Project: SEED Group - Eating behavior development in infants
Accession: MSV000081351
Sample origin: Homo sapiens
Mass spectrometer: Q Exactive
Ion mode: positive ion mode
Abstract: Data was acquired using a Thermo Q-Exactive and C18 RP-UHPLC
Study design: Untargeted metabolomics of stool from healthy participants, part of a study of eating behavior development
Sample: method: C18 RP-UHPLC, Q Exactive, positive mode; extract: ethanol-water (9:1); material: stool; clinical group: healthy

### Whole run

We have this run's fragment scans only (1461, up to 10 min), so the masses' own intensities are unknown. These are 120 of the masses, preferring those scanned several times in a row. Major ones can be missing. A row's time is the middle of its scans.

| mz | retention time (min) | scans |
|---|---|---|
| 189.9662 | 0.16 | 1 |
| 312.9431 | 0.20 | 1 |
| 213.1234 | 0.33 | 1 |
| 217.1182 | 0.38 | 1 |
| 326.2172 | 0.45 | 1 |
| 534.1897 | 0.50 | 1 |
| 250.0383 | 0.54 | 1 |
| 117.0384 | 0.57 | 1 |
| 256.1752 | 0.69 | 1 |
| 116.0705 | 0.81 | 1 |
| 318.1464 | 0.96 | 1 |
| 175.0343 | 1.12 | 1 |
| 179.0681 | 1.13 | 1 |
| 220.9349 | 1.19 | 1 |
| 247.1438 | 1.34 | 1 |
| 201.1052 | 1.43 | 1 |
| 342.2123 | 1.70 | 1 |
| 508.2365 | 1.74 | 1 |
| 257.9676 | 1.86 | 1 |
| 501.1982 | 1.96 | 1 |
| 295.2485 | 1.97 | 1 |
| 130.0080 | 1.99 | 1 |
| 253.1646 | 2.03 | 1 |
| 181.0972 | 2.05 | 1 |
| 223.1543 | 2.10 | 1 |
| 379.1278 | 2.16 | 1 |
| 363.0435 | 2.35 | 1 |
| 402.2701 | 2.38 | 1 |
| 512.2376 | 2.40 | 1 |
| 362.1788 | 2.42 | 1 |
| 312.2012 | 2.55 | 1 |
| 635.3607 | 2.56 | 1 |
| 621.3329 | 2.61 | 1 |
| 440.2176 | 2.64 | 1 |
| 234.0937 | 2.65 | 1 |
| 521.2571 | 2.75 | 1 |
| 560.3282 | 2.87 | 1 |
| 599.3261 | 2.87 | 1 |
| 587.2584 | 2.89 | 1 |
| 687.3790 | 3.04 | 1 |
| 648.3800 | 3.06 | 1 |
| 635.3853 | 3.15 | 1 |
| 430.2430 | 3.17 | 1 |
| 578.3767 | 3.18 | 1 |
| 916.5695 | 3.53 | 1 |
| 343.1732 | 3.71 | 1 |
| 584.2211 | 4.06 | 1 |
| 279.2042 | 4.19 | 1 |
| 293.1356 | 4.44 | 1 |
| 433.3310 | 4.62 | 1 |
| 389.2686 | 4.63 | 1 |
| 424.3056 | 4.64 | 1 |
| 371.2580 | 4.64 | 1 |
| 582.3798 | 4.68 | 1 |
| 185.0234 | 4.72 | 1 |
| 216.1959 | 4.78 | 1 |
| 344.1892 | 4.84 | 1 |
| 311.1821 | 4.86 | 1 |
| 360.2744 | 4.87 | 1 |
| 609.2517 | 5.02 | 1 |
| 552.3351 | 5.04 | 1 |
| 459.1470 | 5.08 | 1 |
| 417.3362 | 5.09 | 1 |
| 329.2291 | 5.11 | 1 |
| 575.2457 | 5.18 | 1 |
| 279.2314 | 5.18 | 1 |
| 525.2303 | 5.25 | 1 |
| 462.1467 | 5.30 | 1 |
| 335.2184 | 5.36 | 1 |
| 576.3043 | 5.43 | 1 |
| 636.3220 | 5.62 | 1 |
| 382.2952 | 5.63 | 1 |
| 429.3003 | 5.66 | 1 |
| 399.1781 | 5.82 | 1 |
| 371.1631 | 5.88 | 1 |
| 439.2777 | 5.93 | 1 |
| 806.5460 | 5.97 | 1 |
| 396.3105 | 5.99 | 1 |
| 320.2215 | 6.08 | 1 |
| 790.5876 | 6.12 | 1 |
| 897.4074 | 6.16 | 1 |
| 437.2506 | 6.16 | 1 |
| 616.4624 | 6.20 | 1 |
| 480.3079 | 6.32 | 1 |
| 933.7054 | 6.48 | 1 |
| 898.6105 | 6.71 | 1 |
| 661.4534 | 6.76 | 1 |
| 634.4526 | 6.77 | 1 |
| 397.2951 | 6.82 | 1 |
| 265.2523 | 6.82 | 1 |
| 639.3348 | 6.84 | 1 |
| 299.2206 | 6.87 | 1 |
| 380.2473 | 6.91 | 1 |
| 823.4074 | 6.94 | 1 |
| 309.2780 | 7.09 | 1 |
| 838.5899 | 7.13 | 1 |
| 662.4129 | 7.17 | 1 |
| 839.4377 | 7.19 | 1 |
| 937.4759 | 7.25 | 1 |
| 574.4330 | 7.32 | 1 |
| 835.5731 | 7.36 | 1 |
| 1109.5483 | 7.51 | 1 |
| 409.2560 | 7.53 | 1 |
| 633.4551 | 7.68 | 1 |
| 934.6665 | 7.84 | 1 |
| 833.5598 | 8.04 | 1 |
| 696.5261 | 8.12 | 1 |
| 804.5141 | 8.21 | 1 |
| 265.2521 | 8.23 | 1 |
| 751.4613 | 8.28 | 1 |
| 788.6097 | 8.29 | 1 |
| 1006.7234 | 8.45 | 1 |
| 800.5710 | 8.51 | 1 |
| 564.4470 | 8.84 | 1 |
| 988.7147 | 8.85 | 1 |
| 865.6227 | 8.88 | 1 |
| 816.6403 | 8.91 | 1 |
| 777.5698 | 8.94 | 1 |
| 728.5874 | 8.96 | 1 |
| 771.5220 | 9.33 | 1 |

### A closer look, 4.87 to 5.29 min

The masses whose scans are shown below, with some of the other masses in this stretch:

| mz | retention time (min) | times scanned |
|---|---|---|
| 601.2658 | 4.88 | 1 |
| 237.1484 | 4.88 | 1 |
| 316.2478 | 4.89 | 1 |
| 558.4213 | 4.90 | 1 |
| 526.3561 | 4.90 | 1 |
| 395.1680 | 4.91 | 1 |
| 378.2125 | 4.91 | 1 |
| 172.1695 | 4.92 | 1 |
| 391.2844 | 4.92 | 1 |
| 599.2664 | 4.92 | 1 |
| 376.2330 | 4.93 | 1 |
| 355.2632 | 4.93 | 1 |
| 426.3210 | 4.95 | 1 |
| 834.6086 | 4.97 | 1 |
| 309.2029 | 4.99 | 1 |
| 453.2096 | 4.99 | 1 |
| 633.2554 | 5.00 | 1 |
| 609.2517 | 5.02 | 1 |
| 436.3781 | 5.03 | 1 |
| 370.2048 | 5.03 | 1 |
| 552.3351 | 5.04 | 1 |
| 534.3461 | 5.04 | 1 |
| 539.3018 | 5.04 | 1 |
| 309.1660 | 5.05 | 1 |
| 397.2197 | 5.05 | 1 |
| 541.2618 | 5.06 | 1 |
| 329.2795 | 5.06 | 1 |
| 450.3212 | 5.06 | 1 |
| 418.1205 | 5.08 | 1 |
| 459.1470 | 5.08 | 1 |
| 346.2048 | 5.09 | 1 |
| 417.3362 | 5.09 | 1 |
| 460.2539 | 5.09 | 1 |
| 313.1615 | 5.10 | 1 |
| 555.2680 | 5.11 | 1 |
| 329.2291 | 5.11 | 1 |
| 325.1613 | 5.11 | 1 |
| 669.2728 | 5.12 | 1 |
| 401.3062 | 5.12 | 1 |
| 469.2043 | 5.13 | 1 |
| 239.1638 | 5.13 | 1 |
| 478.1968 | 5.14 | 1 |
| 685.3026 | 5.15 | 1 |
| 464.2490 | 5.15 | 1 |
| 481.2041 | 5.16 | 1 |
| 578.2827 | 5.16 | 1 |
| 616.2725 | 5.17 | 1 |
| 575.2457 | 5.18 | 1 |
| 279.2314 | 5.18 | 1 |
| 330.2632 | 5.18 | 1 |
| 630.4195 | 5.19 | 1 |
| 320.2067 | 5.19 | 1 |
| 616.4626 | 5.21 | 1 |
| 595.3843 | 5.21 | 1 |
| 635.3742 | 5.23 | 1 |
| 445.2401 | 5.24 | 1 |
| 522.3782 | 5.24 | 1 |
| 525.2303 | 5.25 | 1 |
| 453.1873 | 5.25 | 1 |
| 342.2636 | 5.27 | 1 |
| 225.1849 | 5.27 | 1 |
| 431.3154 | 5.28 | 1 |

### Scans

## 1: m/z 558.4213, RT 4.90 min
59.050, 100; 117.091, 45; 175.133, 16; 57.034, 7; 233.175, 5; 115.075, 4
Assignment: Best structure, with high confidence: PPG (9), CC(O)COC(C)COC(C)COC(C)COC(C)COC(C)COC(C)COC(C)COC(C)CO (C27H56O10, [M+NH4]+). Confidence 0.97.
Peaks: 57.034 C3H5O+; 59.050 C3H7O+; 115.075 C6H11O2+; 117.091 C6H13O2+; 175.133 C9H19O3+; 233.175 C12H25O4+
Candidates for C27H56O10 [M+NH4]+, with the chance of each: PPG (9), CC(O)COC(C)COC(C)COC(C)COC(C)COC(C)COC(C)COC(C)COC(C)CO, p=97%; something else, p=3%

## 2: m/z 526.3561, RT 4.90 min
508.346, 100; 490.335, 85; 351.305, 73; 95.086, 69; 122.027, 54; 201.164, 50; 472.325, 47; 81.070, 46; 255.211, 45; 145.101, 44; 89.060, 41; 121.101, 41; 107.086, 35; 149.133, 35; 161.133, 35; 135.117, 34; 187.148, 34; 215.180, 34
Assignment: Composition C29H52NO5S+; not identified further. Confidence 1.00. Likely class: Steroids and steroid derivatives.
Peaks: 81.070 C6H9+; 95.086 C7H11+; 107.086 C8H11+; 122.027 C3H8NO2S+; 135.117 C10H15+; 145.101 C11H13+; 149.133 C11H17+; 161.133 C12H17+; 187.148 C14H19+; 201.164 C15H21+; 215.180 C16H23+; 255.211 C19H27+; 351.305 C26H39+; 472.325 C29H46NO2S+ (3 H2O lost); 490.335 C29H48NO3S+ (2 H2O lost); 508.346 C29H50NO4S+ (H2O lost)

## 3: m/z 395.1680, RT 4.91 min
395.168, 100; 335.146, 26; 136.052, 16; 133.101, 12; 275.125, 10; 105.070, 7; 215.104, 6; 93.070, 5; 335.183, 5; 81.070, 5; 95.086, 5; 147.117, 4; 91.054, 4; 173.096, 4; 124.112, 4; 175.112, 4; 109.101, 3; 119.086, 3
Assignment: Likely formula C18H28O8 ([M+Na]+, ion C18H28NaO8+). Confidence 0.97.
Peaks: 81.070 C6H9+; 91.054 C7H7+; 93.070 C7H9+; 95.086 C7H11+; 105.070 C8H9+; 109.101 C8H13+; 119.086 C9H11+; 136.052 C8H8O2+•; 147.117 C11H15+; 173.096 C12H13O+; 175.112 C12H15O+; 215.104 C12H16NaO2+ (C6H12O6 lost); 275.125 C14H20NaO4+ (C4H8O4 lost); 335.146 C16H24NaO6+ (C2H4O2 lost); 395.168 precursor

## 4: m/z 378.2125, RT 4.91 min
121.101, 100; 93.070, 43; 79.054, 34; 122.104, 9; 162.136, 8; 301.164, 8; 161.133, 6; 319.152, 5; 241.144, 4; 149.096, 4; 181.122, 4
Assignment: Likely formula C17H28O8 ([M+NH4]+, ion C17H32NO8+). Confidence 0.98. Likely class: Carboxylic acids and derivatives.
Peaks: 79.054 C6H7+; 93.070 C7H9+; 149.096 C10H13O+; 161.133 C12H17+; 241.144 C13H21O4+ (C4H11NO4 lost); 301.164 C15H25O6+ (C2H7NO2 lost)
Candidates for C17H28O8 [M+NH4]+, with the chance of each: 4,6,8-triacetyloxynonan-2-yl acetate, CC(=O)OC(C)CC(CC(CC(C)OC(C)=O)OC(C)=O)OC(C)=O, p=21%; [5-acetyloxy-3,3-bis(2-acetyloxyethyl)pentyl] acetate, CC(=O)OCCC(CCOC(C)=O)(CCOC(C)=O)CCOC(C)=O, p=14%; [(2R,3R,4R,5S)-3,4,5-triacetyloxynonan-2-yl] acetate, CCCCC(OC(C)=O)C(OC(C)=O)C(OC(C)=O)C(C)OC(C)=O, p=6%; something else, p=59%

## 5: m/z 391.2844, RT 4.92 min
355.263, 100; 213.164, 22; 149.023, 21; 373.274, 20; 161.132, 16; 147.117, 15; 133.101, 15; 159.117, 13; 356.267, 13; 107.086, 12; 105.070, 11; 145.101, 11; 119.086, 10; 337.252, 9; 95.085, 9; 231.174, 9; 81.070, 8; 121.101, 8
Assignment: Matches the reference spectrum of cholic acid. Formula C24H40O5, ion [M+H-H2O]+, structure CC(CCC(=O)O)C1CCC2C3C(O)CC4CC(O)CCC4(C)C3CC(O)C12C. The spectrum does not separate it from CC(CCC(=O)O)C1CCC2(O)C3C(O)CC4CC(O)CCC4(C)C3CCC12C.
Peaks: 105.070 C8H9+; 107.086 C8H11+; 119.086 C9H11+; 145.101 C11H13+; 147.117 C11H15+; 159.117 C12H15+; 161.132 C12H17+; 213.164 C16H21+ (C8H18O4 lost); 231.174 C16H23O+ (C8H16O3 lost); 337.252 C24H33O+ (3 H2O lost); 355.263 C24H35O2+ (2 H2O lost); 373.274 C24H37O3+ (H2O lost)

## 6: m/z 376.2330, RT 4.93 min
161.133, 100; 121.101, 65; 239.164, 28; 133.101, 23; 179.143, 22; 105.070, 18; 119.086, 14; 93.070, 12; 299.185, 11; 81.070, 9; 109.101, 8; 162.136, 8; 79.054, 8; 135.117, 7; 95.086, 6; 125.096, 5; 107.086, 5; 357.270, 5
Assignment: Likely formula C18H30O7 ([M+NH4]+, ion C18H34NO7+). Confidence 1.00.
Peaks: 79.054 C6H7+; 81.070 C6H9+; 93.070 C7H9+; 95.086 C7H11+; 105.070 C8H9+; 107.086 C8H11+; 109.101 C8H13+; 119.086 C9H11+; 125.096 C8H13O+; 135.117 C10H15+; 161.133 C12H17+; 179.143 C12H19O+ (C6H15NO6 lost); 239.164 C14H23O3+ (C4H11NO4 lost); 299.185 C16H27O5+ (C2H7NO2 lost)

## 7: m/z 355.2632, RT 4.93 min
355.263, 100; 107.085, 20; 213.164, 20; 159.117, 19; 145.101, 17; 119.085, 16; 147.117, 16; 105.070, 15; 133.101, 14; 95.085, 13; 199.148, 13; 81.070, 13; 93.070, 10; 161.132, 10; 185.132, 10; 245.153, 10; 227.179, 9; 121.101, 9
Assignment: Composition C24H35O2+; not identified further. May be an in-source fragment. Confidence 1.00.
Peaks: 81.070 C6H9+; 93.070 C7H9+; 95.085 C7H11+; 105.070 C8H9+; 107.085 C8H11+; 119.085 C9H11+; 145.101 C11H13+; 147.117 C11H15+; 159.117 C12H15+ (C12H20O2 lost); 161.132 C12H17+ (C12H18O2 lost); 185.132 C14H17+ (C10H18O2 lost); 199.148 C15H19+ (C9H16O2 lost); 213.164 C16H21+ (C8H14O2 lost); 227.179 C17H23+ (C7H12O2 lost); 245.153 C16H21O2+ (C8H14 lost); 355.263 precursor

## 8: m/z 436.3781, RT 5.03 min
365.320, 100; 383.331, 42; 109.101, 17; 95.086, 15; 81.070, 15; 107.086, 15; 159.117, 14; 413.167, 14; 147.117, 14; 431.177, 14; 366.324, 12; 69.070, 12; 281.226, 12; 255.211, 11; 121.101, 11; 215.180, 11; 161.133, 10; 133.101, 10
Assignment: Level 3: related to the [M+NH4]+ ion of trihydroxycholestanoic acid, CC(CCCC(C)C1CCC2C3C(O)CC4CC(O)CCC4(C)C3CC(O)C12C)C(=O)O, with -O2 (-31.9898 Da). Formula C27H46O3, [M+NH4]+. The formula is firmer than the structure.
Peaks: 81.070 C6H9+; 95.086 C7H11+; 107.086 C8H11+; 109.101 C8H13+; 147.117 C11H15+; 159.117 C12H15+; 161.133 C12H17+; 215.180 C16H23+; 365.320 C27H41+; 383.331 C27H43O+ (2 H2O + NH3 lost)

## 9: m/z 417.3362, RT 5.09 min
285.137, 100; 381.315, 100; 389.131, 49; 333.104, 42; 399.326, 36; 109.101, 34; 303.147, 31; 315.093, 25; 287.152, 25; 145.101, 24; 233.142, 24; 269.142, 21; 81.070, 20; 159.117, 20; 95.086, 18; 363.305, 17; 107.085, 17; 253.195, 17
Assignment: Composition C27H45O3+; not identified further. Confidence 0.99.
Peaks: 81.070 C6H9+; 95.086 C7H11+; 107.085 C8H11+; 109.101 C8H13+; 145.101 C11H13+; 159.117 C12H15+; 363.305 C27H39+ (3 H2O lost); 381.315 C27H41O+ (2 H2O lost); 399.326 C27H43O2+ (H2O lost)
Candidates for C27H44O3 [M+H]+, with the chance of each: epoxy-7alpha-hydroxycholesterol, CC(CCC1OC1(C)C)C1CCC2C3C(O)C=C4CC(O)CCC4(C)C3CCC12C, p=14%; Calcitriol, C=C1C(=CC=C2CCCC3(C)C2CCC3C(C)CCCC(C)(C)O)CC(O)CC1O, p=13%; Secalciferol, C=C1CCC(O)CC1=CC=C1CCCC2(C)C1CCC2C(C)CCC(O)C(C)(C)O, p=10%; Tacalcitol, C=C1C(=CC=C2CCCC3(C)C2CCC3C(C)CCC(O)C(C)C)CC(O)CC1O, p=5%; something else, p=58%

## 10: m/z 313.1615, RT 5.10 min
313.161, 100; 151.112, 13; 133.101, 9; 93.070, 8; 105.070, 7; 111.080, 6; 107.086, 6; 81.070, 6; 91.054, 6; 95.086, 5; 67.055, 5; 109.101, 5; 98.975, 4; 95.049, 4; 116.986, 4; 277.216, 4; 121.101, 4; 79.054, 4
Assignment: Tentative composition C14H26NaO6+. Confidence 0.59.
Peaks: 67.055 C5H7+; 79.054 C6H7+; 81.070 C6H9+; 91.054 C7H7+; 93.070 C7H9+; 95.049 C6H7O+; 95.086 C7H11+; 105.070 C8H9+; 107.086 C8H11+; 109.101 C8H13+; 111.080 C7H11O+; 151.112 C10H15O+; 313.161 precursor

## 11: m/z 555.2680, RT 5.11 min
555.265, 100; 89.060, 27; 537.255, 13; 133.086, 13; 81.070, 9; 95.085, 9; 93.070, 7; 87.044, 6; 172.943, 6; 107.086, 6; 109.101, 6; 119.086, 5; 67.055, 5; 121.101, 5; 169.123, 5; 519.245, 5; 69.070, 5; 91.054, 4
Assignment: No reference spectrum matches. Tentative formulas, best first: C23H44N2O11P+, score 0.09. Low-mass fragments fit 169.123 C10H17O2+, 119.086 C9H11+, 109.101 C8H13+, 107.086 C8H11+, 95.085 C7H11+, 93.070 C7H9+, 91.054 C7H7+, 89.060 C4H9O2+, 87.044 C4H7O2+, 81.070 C6H9+, 69.070 C5H9+, 67.055 C5H7+. Possible markers: 91.054 (benzyl or tropylium), 89.060 (polyethylene glycol unit).

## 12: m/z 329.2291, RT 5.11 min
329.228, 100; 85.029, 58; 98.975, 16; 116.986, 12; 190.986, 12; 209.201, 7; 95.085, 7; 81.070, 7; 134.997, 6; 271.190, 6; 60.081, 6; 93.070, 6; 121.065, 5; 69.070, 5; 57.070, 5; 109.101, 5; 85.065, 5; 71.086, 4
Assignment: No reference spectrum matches. No confident formula. Low-mass fragments fit 121.065 C8H9O+, 109.101 C8H13+, 95.085 C7H11+, 93.070 C7H9+, 85.065 C5H9O+, 85.029 C4H5O2+, 81.070 C6H9+, 71.086 C5H11+, 69.070 C5H9+, 60.081 C3H10N+, 57.070 C4H9+. Possible markers: 85.029 (the acylcarnitine marker).

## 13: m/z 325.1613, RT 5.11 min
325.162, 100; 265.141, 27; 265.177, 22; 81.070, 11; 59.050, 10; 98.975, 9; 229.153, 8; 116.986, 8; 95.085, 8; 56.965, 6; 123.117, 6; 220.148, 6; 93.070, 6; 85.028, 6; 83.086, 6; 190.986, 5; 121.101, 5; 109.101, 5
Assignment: Likely formula C15H26O6 ([M+Na]+, ion C15H26NaO6+). This scan alone may not settle the call. Confidence 0.86.
Peaks: 59.050 C3H7O+; 81.070 C6H9+; 83.086 C6H11+; 85.028 C4H5O2+; 93.070 C7H9+; 95.085 C7H11+; 109.101 C8H13+; 123.117 C9H15+; 265.141 C13H22NaO4+ (C2H4O2 lost); 325.162 precursor

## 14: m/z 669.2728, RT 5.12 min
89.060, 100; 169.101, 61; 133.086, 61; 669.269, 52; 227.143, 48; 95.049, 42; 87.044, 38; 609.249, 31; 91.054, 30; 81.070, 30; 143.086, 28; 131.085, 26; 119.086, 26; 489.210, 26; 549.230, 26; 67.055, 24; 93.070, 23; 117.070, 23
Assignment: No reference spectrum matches. Tentative formulas, best first: C25H50O18P+, score 0.26; C27H45N2O17+, score 0.23; C30H46NaO15+, score 0.10. Neutral losses: C6H12O6 to 489.210. Low-mass fragments fit 169.101 C13H13+, 143.086 C11H11+, 131.085 C10H11+, 119.086 C9H11+, 117.070 C9H9+, 95.049 C6H7O+, 93.070 C7H9+, 91.054 C7H7+, 89.060 C4H9O2+, 87.044 C4H7O2+, 81.070 C6H9+, 67.055 C5H7+. Possible markers: 91.054 (benzyl or tropylium), 89.060 (polyethylene glycol unit).

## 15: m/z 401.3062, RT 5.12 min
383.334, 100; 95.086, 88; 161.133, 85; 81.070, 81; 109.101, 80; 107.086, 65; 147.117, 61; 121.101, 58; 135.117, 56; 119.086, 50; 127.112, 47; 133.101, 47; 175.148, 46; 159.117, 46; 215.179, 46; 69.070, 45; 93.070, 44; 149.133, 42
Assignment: Tentative composition C26H41O3+. Confidence 0.89.
Peaks: 69.070 C5H9+; 81.070 C6H9+; 93.070 C7H9+; 95.086 C7H11+; 107.086 C8H11+; 109.101 C8H13+; 119.086 C9H11+; 127.112 C8H15O+; 135.117 C10H15+; 147.117 C11H15+; 149.133 C11H17+; 159.117 C12H15+; 161.133 C12H17+; 175.148 C13H19+; 215.179 C16H23+ (C10H18O3 lost)

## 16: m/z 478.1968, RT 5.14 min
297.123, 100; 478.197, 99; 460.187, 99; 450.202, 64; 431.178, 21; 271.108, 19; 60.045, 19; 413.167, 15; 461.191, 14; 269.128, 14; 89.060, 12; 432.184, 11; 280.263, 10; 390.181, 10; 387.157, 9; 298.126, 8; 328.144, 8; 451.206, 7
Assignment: Composition C26H28N3O6+; not identified further. Confidence 1.00. Likely class: Tetrapyrroles and derivatives.
Peaks: 60.045 C2H6NO+; 269.128 C16H17N2O2+; 271.108 C15H15N2O3+; 297.123 C17H17N2O3+ (C9H11NO3 lost); 328.144 C21H18N3O+ (C5H10O5 lost); 387.157 C20H23N2O6+ (C6H5N lost); 390.181 C23H24N3O3+ (C3H4O3 lost); 450.202 C25H28N3O5+ (CO lost); 460.187 C26H26N3O5+ (H2O lost); 478.197 precursor
Candidates for C26H27N3O6 [M+H]+, with the chance of each: C=CC1=C(C)C(=O)N=C1C=c1[nH]c(=Cc2[nH]c(C=O)c(C)c2CCC(=O)O)c(CCC(=O)O)c1C (in silico), p=6%; C=CC1=C(C)C(C=c2[nH]c(=Cc3[nH]c(C=O)c(C)c3CCC(=O)O)c(CCC(=O)O)c2C)=NC1=O (in silico), p=6%; something else, p=88%

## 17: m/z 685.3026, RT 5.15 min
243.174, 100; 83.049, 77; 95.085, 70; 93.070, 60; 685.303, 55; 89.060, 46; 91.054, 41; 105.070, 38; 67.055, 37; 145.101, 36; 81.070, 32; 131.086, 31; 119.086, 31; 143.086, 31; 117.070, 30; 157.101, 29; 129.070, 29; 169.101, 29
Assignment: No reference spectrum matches. Tentative formulas, best first: C28H49N2O17+, score 0.50. Low-mass fragments fit 169.101 C13H13+, 157.101 C12H13+, 145.101 C11H13+, 143.086 C11H11+, 131.086 C10H11+, 129.070 C10H9+, 119.086 C9H11+, 117.070 C9H9+, 105.070 C8H9+, 95.085 C7H11+, 93.070 C7H9+, 91.054 C7H7+, 89.060 C4H9O2+, 83.049 C5H7O+, 81.070 C6H9+, 67.055 C5H7+. Possible markers: 91.054 (benzyl or tropylium), 89.060 (polyethylene glycol unit).

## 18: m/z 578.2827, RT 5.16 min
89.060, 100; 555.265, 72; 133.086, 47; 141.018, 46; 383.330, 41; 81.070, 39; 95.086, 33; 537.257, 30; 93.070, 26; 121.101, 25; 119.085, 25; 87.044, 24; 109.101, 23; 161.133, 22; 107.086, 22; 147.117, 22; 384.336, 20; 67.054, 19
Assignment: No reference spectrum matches. No confident formula. Low-mass fragments fit 161.133 C12H17+, 147.117 C11H15+, 119.085 C9H11+, 109.101 C8H13+, 107.086 C8H11+, 95.086 C7H11+, 93.070 C7H9+, 89.060 C4H9O2+, 87.044 C4H7O2+, 81.070 C6H9+, 67.054 C5H7+. Possible markers: 89.060 (polyethylene glycol unit).

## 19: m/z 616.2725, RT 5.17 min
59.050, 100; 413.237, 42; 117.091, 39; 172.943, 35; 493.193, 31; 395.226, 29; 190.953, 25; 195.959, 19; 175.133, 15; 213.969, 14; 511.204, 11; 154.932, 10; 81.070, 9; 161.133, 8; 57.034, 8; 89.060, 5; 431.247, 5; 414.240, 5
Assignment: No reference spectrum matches. No confident formula. Low-mass fragments fit 161.133 C12H17+, 117.091 C6H13O2+, 89.060 C4H9O2+, 81.070 C6H9+, 59.050 C3H7O+, 57.034 C3H5O+.

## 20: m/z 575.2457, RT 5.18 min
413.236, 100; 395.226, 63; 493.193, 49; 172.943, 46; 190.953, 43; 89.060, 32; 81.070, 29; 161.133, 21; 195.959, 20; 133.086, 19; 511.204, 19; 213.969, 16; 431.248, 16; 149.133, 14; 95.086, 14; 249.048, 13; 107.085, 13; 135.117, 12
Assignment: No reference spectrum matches. No confident formula. Low-mass fragments fit 161.133 C12H17+, 149.133 C11H17+, 135.117 C10H15+, 107.085 C8H11+, 95.086 C7H11+, 89.060 C4H9O2+, 81.070 C6H9+. Possible markers: 89.060 (polyethylene glycol unit).

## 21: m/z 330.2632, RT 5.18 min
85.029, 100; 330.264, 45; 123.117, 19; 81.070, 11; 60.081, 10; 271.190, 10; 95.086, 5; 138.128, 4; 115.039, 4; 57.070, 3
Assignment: CAR 11:0, C18H35NO4, [M+H]+; acylcarnitine by its class-specific fragments.
Peaks: 60.081 C3H10N+; 81.070 C6H9+; 85.029 C4H5O2+; 95.086 C7H11+; 123.117 C9H15+; 138.128 C9H16N+ (C9H20O4 lost); 271.190 C15H27O4+ (C3H9N lost); 330.264 precursor

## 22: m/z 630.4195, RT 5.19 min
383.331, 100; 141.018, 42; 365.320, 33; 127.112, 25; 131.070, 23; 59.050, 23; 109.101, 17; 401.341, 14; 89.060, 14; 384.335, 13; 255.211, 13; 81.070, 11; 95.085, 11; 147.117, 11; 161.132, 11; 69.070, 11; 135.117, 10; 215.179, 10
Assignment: Likely formula C33H56O10 ([M+NH4]+, ion C33H60NO10+). Confidence 0.71.
Peaks: 59.050 C3H7O+; 69.070 C5H9+; 81.070 C6H9+; 89.060 C4H9O2+; 95.085 C7H11+; 109.101 C8H13+; 127.112 C8H15O+; 131.070 C6H11O3+; 135.117 C10H15+; 141.018 C6H5O4+; 147.117 C11H15+; 161.132 C12H17+; 215.179 C16H23+; 255.211 C19H27+; 401.341 C27H45O2+

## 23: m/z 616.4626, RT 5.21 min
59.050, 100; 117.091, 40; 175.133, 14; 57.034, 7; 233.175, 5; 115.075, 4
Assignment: [M+NH4]+ of C30H62O11, probably PPG (10), CC(O)COC(C)COC(C)COC(C)COC(C)COC(C)COC(C)COC(C)COC(C)COC(C)CO. Confidence 0.81.
Peaks: 57.034 C3H5O+; 59.050 C3H7O+; 115.075 C6H11O2+; 117.091 C6H13O2+; 175.133 C9H19O3+; 233.175 C12H25O4+
Candidates for C30H62O11 [M+NH4]+, with the chance of each: PPG (10), CC(O)COC(C)COC(C)COC(C)COC(C)COC(C)COC(C)COC(C)COC(C)COC(C)CO, p=81%; CC(O)COC(C)COC(C)COC(C)COC(C)COCC(C)OCC(C)OCC(C)OCC(C)OCC(C)O, p=6%; something else, p=13%

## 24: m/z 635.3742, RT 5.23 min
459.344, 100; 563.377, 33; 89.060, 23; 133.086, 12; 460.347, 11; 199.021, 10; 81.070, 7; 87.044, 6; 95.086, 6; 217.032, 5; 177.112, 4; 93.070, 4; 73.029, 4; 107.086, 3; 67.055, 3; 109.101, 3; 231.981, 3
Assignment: Elutes with scan 22, and the two masses fit one molecule, C33H56O10, as [M+NH4]+ there and [M+Na]+ here. So this ion is probably C33H56NaO10+.
Peaks: 81.070 C6H9+; 87.044 C4H7O2+; 89.060 C4H9O2+; 95.086 C7H11+; 177.112 C8H17O4+; 199.021 C6H8NaO6+; 217.032 C6H10NaO7+; 459.344 C27H48NaO4+ (C6H8O6 lost)

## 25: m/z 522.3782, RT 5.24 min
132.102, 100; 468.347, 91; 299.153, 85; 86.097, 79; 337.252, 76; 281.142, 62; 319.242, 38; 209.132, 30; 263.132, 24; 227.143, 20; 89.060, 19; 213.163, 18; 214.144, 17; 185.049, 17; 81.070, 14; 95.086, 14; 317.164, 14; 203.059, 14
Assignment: [M+H]+ of C30H51NO6; probably Leucocholic acid, CC(C)CC(NC(=O)CCC(C)C1CCC2C3C(O)CC4CC(O)CCC4(C)C3CC(O)C12C)C(=O)O or a near isomer. Confidence 0.86.
Peaks: 81.070 C6H9+; 86.097 C5H12N+; 95.086 C7H11+; 132.102 C6H14NO2+; 209.132 C16H17+; 213.163 C16H21+; 214.144 C11H20NO3+; 227.143 C16H19O+; 263.132 C18H17NO+•; 281.142 C18H19NO2+•; 468.347 C30H46NO3+ (3 H2O lost)

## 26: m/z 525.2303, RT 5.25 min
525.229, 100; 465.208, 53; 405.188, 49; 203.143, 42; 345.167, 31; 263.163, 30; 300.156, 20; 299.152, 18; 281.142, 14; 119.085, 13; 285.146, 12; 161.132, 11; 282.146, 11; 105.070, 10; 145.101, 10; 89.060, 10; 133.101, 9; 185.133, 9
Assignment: Likely formula C24H38O11 ([M+Na]+, ion C24H38NaO11+). Confidence 0.73.
Peaks: 89.060 C4H9O2+; 105.070 C8H9+; 119.085 C9H11+; 145.101 C11H13+; 161.132 C12H17+; 185.133 C14H17+; 203.143 C14H19O+; 263.163 C16H23O3+; 282.146 C15H22O5+•; 285.146 C16H22NaO3+; 345.167 C18H26NaO5+ (C6H12O6 lost); 405.188 C20H30NaO7+ (C4H8O4 lost); 465.208 C22H34NaO9+ (C2H4O2 lost); 525.229 precursor

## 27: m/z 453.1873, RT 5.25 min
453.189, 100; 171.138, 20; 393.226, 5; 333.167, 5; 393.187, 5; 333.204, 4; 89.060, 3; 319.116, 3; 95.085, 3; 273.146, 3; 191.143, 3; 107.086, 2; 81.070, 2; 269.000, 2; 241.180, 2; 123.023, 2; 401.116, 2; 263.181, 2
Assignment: Likely formula C24H30O7 ([M+Na]+, ion C24H30NaO7+). This ion alone may not settle the call. Confidence 0.85.
Peaks: 81.070 C6H9+; 95.085 C7H11+; 107.086 C8H11+; 171.138 C10H19O2+; 191.143 C13H19O+; 241.180 C14H25O3+; 263.181 C20H23+ (C4H7NaO7 lost); 273.146 C15H22NaO3+ (C9H8O4 lost); 319.116 C15H20NaO6+ (C9H10O lost); 333.167 C17H26NaO5+ (C7H4O2 lost); 453.189 precursor

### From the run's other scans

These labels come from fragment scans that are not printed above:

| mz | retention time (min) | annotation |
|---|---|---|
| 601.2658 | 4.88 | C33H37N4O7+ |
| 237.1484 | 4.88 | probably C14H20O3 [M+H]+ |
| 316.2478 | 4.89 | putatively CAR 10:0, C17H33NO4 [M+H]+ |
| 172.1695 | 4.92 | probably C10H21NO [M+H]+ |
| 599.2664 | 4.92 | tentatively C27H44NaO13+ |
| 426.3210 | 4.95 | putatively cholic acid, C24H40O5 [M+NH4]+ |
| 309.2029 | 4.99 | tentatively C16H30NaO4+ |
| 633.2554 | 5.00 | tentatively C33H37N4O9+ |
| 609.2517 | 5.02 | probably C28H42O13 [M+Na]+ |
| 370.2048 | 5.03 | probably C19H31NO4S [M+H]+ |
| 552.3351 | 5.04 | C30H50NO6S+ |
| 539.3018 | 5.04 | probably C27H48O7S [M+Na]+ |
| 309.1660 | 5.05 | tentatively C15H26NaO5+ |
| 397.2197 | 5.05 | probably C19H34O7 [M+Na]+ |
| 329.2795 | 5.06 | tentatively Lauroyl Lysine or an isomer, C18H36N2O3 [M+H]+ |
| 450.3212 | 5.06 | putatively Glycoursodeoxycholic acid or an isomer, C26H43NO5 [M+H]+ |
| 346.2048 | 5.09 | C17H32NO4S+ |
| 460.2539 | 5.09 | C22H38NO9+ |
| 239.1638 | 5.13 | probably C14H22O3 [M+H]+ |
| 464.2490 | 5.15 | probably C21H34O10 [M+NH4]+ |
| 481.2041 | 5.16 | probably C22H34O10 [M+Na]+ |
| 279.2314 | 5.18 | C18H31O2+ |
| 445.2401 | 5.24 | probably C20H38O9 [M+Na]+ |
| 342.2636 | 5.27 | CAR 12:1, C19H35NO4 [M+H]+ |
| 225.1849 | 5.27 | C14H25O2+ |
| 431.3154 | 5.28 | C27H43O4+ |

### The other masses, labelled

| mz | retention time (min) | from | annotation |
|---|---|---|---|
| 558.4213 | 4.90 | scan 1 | PPG (9), C27H56O10 [M+NH4]+, usually a lab contaminant |
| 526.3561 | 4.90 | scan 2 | C29H52NO5S+ |
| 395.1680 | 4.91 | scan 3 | probably C18H28O8 [M+Na]+ |
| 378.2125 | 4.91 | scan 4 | probably C17H28O8 [M+NH4]+ |
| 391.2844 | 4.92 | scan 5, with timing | probably [M+H-H2O]+ of the molecule that gives 426.3210 (putatively cholic acid) |
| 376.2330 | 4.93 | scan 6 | probably C18H30O7 [M+NH4]+ |
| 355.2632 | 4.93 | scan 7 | C24H35O2+ |
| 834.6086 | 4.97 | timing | probably [2M+NH4]+ of the molecule that gives 426.3210 (putatively cholic acid) |
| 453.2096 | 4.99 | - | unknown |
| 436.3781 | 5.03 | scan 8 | probably C27H46O3 [M+NH4]+ |
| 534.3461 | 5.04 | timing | probably [M+NH4]+ of the molecule that gives 539.3018 (C27H48O7S) |
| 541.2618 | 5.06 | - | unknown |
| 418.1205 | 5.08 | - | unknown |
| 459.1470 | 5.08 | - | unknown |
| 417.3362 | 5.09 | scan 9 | C27H45O3+ |
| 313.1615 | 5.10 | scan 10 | tentatively C14H26NaO6+ |
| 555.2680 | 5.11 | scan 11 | unknown |
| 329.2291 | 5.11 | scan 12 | unknown |
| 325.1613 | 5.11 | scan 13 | probably C15H26O6 [M+Na]+ |
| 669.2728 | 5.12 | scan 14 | unknown |
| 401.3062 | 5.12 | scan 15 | tentatively C26H41O3+ |
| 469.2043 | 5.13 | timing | probably [M+Na]+ of the molecule that gives 464.2490 (C21H34O10) |
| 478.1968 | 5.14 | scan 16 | C26H28N3O6+ |
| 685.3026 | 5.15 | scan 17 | unknown |
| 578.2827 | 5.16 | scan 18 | unknown |
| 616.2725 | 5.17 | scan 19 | unknown |
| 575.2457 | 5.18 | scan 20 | unknown |
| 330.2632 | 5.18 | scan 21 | CAR 11:0, C18H35NO4 [M+H]+ |
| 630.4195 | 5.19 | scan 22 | probably C33H56O10 [M+NH4]+ |
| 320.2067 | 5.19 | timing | probably [M+NH4]+ of the molecule that gives 325.1613 (C15H26O6) |
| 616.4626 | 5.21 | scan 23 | likely PPG (10), C30H62O11 [M+NH4]+, usually a lab contaminant |
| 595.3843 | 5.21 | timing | probably [M+H-H2O]+ of the molecule that gives 630.4195 (C33H56O10) |
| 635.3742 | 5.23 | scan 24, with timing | probably [M+Na]+ of the molecule that gives 630.4195 (C33H56O10) |
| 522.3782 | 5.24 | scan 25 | likely Leucocholic acid or an isomer, C30H51NO6 [M+H]+ |
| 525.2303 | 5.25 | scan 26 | probably C24H38O11 [M+Na]+ |
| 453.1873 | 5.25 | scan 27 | probably C24H30O7 [M+Na]+ |

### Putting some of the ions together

- At 4.95 min, 3 masses probably come from one molecule, putatively cholic acid (C24H40O5): 426.3210 [M+NH4]+, 391.2844 [M+H-H2O]+ and 834.6086 [2M+NH4]+.
- At 5.04 min, 2 masses probably come from one molecule, C27H48O7S: 539.3018 [M+Na]+ and 534.3461 [M+NH4]+.
- At 5.11 min, 2 masses probably come from one molecule, C15H26O6: 325.1613 [M+Na]+ and 320.2067 [M+NH4]+.
- At 5.15 min, 2 masses probably come from one molecule, C21H34O10: 464.2490 [M+NH4]+ and 469.2043 [M+Na]+.
- At 5.19 min, 3 masses probably come from one molecule, C33H56O10: 630.4195 [M+NH4]+, 635.3742 [M+Na]+ and 595.3843 [M+H-H2O]+.